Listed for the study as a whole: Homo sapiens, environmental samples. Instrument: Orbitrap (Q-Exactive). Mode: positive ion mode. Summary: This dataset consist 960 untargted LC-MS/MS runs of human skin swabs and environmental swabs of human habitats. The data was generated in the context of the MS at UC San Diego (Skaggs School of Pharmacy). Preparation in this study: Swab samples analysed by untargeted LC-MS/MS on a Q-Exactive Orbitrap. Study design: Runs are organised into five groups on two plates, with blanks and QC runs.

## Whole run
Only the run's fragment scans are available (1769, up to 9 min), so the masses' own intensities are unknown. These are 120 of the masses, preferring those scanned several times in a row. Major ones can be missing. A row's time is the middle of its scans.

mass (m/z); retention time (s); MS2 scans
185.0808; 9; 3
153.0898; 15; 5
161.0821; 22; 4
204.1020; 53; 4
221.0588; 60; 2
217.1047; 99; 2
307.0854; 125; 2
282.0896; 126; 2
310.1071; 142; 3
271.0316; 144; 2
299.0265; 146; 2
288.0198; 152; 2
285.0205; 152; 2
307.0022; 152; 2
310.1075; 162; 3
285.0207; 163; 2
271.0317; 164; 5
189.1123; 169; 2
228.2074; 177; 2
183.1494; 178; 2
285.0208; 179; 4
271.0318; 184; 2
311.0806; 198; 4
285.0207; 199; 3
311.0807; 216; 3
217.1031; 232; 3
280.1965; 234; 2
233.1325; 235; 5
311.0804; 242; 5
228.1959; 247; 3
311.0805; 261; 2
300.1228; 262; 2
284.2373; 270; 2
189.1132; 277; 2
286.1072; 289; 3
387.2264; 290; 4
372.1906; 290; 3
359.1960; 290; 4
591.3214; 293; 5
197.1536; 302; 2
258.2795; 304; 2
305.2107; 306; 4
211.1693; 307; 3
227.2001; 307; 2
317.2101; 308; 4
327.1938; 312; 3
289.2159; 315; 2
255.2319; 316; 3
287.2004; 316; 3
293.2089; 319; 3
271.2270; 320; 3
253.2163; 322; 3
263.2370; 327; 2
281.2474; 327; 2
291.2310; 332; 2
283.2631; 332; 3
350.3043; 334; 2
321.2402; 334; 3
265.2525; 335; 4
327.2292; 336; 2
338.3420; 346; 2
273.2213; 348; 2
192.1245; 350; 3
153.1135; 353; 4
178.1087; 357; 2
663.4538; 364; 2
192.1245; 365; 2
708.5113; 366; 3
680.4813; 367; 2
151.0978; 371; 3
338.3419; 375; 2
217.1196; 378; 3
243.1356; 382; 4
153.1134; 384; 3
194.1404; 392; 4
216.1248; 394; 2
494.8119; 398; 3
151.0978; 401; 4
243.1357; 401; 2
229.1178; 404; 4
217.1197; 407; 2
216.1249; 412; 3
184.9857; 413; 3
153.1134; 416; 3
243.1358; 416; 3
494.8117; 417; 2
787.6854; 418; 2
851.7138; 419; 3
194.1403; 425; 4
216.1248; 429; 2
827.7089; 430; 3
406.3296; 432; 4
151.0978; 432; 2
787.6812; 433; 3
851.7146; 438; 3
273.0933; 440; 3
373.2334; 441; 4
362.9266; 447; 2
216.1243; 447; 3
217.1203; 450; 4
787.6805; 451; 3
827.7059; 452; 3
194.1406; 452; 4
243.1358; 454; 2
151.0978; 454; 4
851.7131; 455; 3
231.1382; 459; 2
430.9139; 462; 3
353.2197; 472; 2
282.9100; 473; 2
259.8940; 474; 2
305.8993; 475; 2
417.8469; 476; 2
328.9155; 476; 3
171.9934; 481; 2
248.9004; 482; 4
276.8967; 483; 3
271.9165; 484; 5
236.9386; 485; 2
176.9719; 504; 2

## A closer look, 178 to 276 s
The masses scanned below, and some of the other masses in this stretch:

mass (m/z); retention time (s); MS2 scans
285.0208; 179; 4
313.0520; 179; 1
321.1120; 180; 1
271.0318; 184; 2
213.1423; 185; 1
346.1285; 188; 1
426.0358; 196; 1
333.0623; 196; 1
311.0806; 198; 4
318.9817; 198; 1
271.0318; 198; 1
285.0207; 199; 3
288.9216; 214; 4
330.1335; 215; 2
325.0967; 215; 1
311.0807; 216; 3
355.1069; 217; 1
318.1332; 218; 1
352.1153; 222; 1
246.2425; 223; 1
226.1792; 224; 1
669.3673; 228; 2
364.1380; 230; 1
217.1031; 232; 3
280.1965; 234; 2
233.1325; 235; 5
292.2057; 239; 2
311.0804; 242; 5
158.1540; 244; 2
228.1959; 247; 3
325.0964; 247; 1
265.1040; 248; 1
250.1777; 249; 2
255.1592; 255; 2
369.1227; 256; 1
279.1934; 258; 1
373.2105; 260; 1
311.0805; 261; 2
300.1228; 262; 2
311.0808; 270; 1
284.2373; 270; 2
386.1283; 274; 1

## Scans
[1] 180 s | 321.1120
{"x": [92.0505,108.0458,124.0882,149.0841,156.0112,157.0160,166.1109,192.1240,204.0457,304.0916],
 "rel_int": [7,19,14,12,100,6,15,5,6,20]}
C13H17N6O2S+; most likely C13H16N6O2S as [M+H]+. No structure assigned. Confidence 0.92. Likely class: Benzene and substituted derivatives.
Possible structures for C13H16N6O2S [M+H]+ (probability): Cc1cc(C)nc(NC(N)=NS(=O)(=O)c2ccc(N)cc2)n1 (in silico): 0.23 | not listed: 0.77
Fragment ions: 192.1240 C9H14N5+ | 166.1109 C9H14N2O+• | 156.0112 C6H6NO2S+ | 149.0841 C9H11NO+• | 124.0882 C6H10N3+ | 92.0505 C6H6N+

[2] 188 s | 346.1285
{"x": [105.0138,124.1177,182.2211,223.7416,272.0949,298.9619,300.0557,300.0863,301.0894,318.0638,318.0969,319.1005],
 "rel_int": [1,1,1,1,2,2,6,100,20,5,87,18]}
C18H20NO6+; most likely C18H19NO6 as [M+H]+. No structure assigned. Confidence 0.95.
Fragment ions: 318.0969 C16H16NO6+ (C2H4 lost) | 300.0863 C16H14NO5+ (C2H6O lost)

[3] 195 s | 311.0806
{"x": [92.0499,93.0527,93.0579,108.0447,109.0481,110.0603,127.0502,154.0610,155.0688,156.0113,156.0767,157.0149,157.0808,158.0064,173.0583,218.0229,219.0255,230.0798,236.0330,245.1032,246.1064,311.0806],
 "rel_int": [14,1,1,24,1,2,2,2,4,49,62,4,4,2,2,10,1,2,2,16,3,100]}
C12H14N4O4S, seen as [M+H]+. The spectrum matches Sulfadimethoxine, O(C)c1nc(NS(=O)(=O)c2ccc(N)cc2)cc(OC)n1 (MSI level 2). The spectrum does not separate it from Sulfadoxine (COc1ncnc(NS(=O)(=O)c2ccc(N)cc2)c1OC). Belongs to Benzenoids / Benzene and substituted derivatives.
Fragment ions: 311.0806 precursor | 245.1032 C12H13N4O2+ (H2O2S lost) | 218.0229 C6H8N3O4S+ (C6H7N lost) | 156.0767 C6H10N3O2+ | 156.0113 C6H6NO2S+ | 154.0610 C6H8N3O2+ | 127.0502 C5H7N2O2+ | 110.0603 C6H8NO+ | 108.0447 C6H6NO+ | 92.0499 C6H6N+

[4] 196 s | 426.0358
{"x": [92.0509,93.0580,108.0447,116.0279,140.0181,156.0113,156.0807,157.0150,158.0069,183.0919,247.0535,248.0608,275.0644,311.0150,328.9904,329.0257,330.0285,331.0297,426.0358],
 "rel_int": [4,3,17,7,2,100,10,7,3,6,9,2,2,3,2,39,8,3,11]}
C15H16N5O4S3+; most likely C15H15N5O4S3 as [M+H]+. No structure assigned. Confidence 0.99. Likely class: Benzene and substituted derivatives.
Possible structures for C15H15N5O4S3 [M+H]+ (probability): Cc1nnc(NS(=O)(=O)c2ccc(NS(=O)(=O)c3ccc(N)cc3)cc2)s1 (in silico): 0.22 | not listed: 0.78
Fragment ions: 426.0358 precursor | 329.0257 C10H11N5O4S2+• | 247.0535 C12H11N2O2S+ | 156.0807 C11H10N+ | 156.0113 C6H6NO2S+ | 116.0279 C3H6N3S+ | 108.0447 C6H6NO+

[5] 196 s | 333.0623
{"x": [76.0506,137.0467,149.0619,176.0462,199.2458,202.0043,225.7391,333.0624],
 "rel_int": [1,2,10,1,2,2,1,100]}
Appears at about the same time as scan 3, and the two masses fit one molecule, C12H14N4O4S, as [M+H]+ there and [M+Na]+ here. Likely Sulfadimethoxine, COc1cc(NS(=O)(=O)c2ccc(N)cc2)nc(OC)n1 (C12H14N4O4S, [M+Na]+). Confidence 0.74. Likely class: Benzene and substituted derivatives. Another ion of the same compound would help confirm this.
Fragment ions: 333.0624 precursor | 202.0043 C7H5N3NaOS+ | 137.0467 C5H5N4O+

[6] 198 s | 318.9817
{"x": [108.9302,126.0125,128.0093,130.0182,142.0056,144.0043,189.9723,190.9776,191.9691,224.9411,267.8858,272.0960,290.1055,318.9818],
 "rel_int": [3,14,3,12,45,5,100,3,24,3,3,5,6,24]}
C10H9Cl2N4O2S+; most likely C10H8Cl2N4O2S as [M+H]+. No structure assigned. Confidence 0.97. Likely class: Benzene and substituted derivatives.
Possible structures for C10H8Cl2N4O2S [M+H]+ (probability): Nc1ccc(S(=O)(=O)Nc2ccc(Cl)nn2)cc1Cl (in silico): 0.15 | Nc1ccc(S(=O)(=O)Nc2cncc(Cl)n2)cc1Cl (in silico): 0.05 | not listed: 0.80
Fragment ions: 318.9818 precursor | 189.9723 C6H5ClNO2S+ | 142.0056 C6H5ClNO+ | 126.0125 C4H4N3S+

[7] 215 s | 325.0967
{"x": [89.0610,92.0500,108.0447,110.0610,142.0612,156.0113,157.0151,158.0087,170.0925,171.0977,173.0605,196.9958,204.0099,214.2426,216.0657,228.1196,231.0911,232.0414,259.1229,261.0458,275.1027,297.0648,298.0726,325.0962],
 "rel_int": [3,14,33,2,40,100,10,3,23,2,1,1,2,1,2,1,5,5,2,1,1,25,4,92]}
C13H17N4O4S+; most likely C13H16N4O4S as [M+H]+. No structure assigned. Confidence 1.00. Likely class: Benzene and substituted derivatives.
Possible structures for C13H16N4O4S [M+H]+ (probability): CCOc1nc(NS(=O)(=O)c2ccc(N)cc2)cc(OC)n1 (in silico): 0.09 | CCOc1cc(NS(=O)(=O)c2ccc(N)cc2)nc(OC)n1 (in silico): 0.05 | CCOc1cc(OC)nc(NS(=O)(=O)c2ccc(N)cc2)n1 (in silico): 0.03 | not listed: 0.83
Fragment ions: 325.0962 precursor | 297.0648 C11H13N4O4S+ (C2H4 lost) | 170.0925 C7H12N3O2+ | 156.0113 C6H6NO2S+ | 142.0612 C5H8N3O2+ | 108.0447 C6H6NO+ | 92.0500 C6H6N+

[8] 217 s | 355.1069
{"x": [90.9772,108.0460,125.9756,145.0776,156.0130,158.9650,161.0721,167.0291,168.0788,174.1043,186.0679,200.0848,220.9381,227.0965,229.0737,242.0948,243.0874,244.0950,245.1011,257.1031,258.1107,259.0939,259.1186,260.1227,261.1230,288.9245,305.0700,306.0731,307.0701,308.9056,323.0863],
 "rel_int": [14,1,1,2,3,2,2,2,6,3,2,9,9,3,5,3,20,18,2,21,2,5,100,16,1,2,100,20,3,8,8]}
C14H19N4O5S+; most likely C14H18N4O5S as [M+H]+. No structure assigned. Confidence 0.96.
Fragment ions: 305.0700 C13H13N4O3S+ | 259.1186 C13H15N4O2+ (CH4O3S lost) | 257.1031 C13H13N4O2+ | 244.0950 C12H12N4O2+• | 243.0874 C12H11N4O2+ | 200.0848 C8H14N3OS+

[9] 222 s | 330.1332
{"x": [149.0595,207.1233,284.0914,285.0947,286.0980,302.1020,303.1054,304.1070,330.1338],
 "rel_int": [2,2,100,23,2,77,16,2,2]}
C18H20NO5+; most likely C18H19NO5 as [M+H]+. No structure assigned. Confidence 0.98.
Fragment ions: 330.1338 precursor | 302.1020 C16H16NO5+ (C2H4 lost) | 284.0914 C16H14NO4+ (C2H6O lost)

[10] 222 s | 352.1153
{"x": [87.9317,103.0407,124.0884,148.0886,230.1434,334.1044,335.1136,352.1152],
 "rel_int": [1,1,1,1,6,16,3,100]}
C18H19NNaO5+; most likely C18H19NO5 as [M+Na]+. No structure assigned. Another ion of the same compound would help confirm this. Confidence 0.91.
Fragment ions: 352.1152 precursor | 335.1136 C18H18NNaO4+• | 334.1044 C18H17NNaO4+ (H2O lost)

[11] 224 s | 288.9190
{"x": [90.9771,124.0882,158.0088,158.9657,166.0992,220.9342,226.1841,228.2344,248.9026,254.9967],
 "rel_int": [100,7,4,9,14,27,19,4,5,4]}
Reads as inorganic or metal-containing ion. Confidence 0.80.

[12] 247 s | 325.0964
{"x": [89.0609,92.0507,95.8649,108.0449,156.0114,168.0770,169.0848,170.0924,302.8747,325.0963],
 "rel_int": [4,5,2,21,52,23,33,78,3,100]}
C13H17N4O4S+; most likely C13H16N4O4S as [M+H]+. No structure assigned. Confidence 0.99. Likely class: Benzene and substituted derivatives.
Possible structures for C13H16N4O4S [M+H]+ (probability): COc1cc(N(C)S(=O)(=O)c2ccc(N)cc2)nc(OC)n1: 0.24 | COc1cc(OC)nc(N(C)S(=O)(=O)c2ccc(N)cc2)n1: 0.06 | not listed: 0.70
Fragment ions: 325.0963 precursor | 170.0924 C7H12N3O2+ | 169.0848 C7H11N3O2+• | 168.0770 C7H10N3O2+ | 156.0114 C6H6NO2S+ | 108.0449 C6H6NO+ | 92.0507 C6H6N+ | 89.0609 C4H9O2+

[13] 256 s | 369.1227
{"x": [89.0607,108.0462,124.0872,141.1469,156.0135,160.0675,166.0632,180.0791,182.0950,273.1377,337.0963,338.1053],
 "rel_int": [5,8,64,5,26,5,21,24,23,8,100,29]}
C15H21N4O5S+; most likely C15H20N4O5S as [M+H]+. No structure assigned. Confidence 0.96. Likely class: Benzene and substituted derivatives.
Fragment ions: 338.1053 C14H18N4O4S+• | 337.0963 C14H17N4O4S+ (CH4O lost) | 182.0950 C10H14O3+• | 180.0791 C10H12O3+• | 166.0632 C9H10O3+• | 124.0872 C6H10N3+ | 89.0607 C4H9O2+

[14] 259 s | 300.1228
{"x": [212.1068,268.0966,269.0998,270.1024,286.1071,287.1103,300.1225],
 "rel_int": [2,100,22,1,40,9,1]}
C17H18NO4+; most likely C17H17NO4 as [M+H]+. No structure assigned. Confidence 0.98. Likely class: Coumarins and derivatives.
Possible structures for C17H17NO4 [M+H]+ (probability): COC(=O)c1cc2cc3c4c(c2oc1=O)CCCN4CCC3 (in silico): 0.20 | not listed: 0.80
Fragment ions: 300.1225 precursor | 286.1071 C16H16NO4+ (CH2 lost) | 268.0966 C16H14NO3+ (CH4O lost)

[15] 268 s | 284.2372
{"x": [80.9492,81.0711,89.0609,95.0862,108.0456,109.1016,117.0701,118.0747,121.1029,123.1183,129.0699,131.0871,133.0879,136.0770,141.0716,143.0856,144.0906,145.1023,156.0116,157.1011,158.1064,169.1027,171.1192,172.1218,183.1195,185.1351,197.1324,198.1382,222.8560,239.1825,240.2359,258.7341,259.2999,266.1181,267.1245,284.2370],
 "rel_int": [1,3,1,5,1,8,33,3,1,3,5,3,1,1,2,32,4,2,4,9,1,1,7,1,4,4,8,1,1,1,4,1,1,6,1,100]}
Ion formula C20H30N+; adduct and structure open. Confidence 1.00.
Fragment ions: 284.2370 precursor | 197.1324 C15H17+ (C5H13N lost) | 169.1027 C13H13+ | 157.1011 C12H13+ | 145.1023 C11H13+ | 143.0856 C11H11+ | 129.0699 C10H9+ | 117.0701 C9H9+ | 109.1016 C8H13+ | 95.0862 C7H11+ | 81.0711 C6H9+

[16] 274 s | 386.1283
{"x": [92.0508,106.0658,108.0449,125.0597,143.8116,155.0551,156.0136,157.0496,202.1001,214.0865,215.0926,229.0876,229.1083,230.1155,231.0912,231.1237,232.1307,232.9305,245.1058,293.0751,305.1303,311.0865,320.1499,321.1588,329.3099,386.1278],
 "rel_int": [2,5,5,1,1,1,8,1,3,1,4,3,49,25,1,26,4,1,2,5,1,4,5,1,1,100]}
C18H20N5O3S+; most likely C18H19N5O3S as [M+H]+. No structure assigned. Confidence 0.99. Likely class: Benzene and substituted derivatives.
Possible structures for C18H19N5O3S [M+H]+ (probability): Nc1ccc(S(=O)(=O)Nc2nc3ccccc3nc2N2CCOCC2)cc1: 0.11 | not listed: 0.89
Fragment ions: 386.1278 precursor | 320.1499 C18H18N5O+ (H2O2S lost) | 311.0865 C17H15N2O2S+ (CH5N3O lost) | 293.0751 C17H13N2OS+ (CH7N3O2 lost) | 231.1237 C12H15N4O+ | 229.1083 C12H13N4O+ | 229.0876 C14H13O3+ | 215.0926 C11H11N4O+ | 108.0449 C6H6NO+ | 106.0658 C7H8N+ | 92.0508 C6H6N+

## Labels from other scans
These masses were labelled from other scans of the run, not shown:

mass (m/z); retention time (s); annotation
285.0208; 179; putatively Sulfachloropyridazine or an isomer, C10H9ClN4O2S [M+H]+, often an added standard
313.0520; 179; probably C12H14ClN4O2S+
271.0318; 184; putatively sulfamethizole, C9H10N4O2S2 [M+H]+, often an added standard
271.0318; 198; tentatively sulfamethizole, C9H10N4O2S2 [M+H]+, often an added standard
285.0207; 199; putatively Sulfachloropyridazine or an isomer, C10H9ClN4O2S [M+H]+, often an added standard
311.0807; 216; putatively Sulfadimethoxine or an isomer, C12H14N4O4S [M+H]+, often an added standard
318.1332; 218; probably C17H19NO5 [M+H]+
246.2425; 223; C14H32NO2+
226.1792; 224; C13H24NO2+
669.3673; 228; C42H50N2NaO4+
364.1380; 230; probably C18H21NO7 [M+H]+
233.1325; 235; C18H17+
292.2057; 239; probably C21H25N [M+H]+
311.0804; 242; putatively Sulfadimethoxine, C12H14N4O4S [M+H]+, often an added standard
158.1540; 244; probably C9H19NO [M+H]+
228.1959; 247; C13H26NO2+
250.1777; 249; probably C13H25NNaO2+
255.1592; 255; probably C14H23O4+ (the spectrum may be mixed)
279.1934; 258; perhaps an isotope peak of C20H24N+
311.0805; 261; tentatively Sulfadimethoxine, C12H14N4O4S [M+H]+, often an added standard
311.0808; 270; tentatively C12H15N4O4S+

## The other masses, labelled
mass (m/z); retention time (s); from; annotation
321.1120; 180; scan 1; probably C13H16N6O2S [M+H]+
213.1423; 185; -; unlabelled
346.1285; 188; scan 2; probably C18H19NO6 [M+H]+
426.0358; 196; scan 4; probably C15H15N5O4S3 [M+H]+
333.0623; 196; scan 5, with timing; probably [M+Na]+ of the molecule that gives 311.0806 (putatively Sulfadimethoxine or an isomer), often an added standard
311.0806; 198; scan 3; putatively Sulfadimethoxine or an isomer, C12H14N4O4S [M+H]+, often an added standard
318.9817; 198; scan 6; probably C10H8Cl2N4O2S [M+H]+
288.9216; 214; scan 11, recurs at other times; probably an inorganic or metal-containing ion (perhaps background, or a peak's tail)
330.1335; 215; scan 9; probably C18H19NO5 [M+H]+
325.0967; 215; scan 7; probably C13H16N4O4S [M+H]+
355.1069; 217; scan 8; probably C14H18N4O5S [M+H]+
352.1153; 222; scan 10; probably C18H19NO5 [M+Na]+
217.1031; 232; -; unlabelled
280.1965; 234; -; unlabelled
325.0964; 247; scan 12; probably C13H16N4O4S [M+H]+
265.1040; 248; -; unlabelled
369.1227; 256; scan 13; probably C15H20N4O5S [M+H]+
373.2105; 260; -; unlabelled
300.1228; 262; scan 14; probably C17H17NO4 [M+H]+
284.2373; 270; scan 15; C20H30N+
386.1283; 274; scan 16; probably C18H19N5O3S [M+H]+

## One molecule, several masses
- At 198 s, 2 masses probably come from one molecule, putatively Sulfadimethoxine or an isomer (C12H14N4O4S), often an added standard: 311.0806 [M+H]+ and 333.0623 [M+Na]+.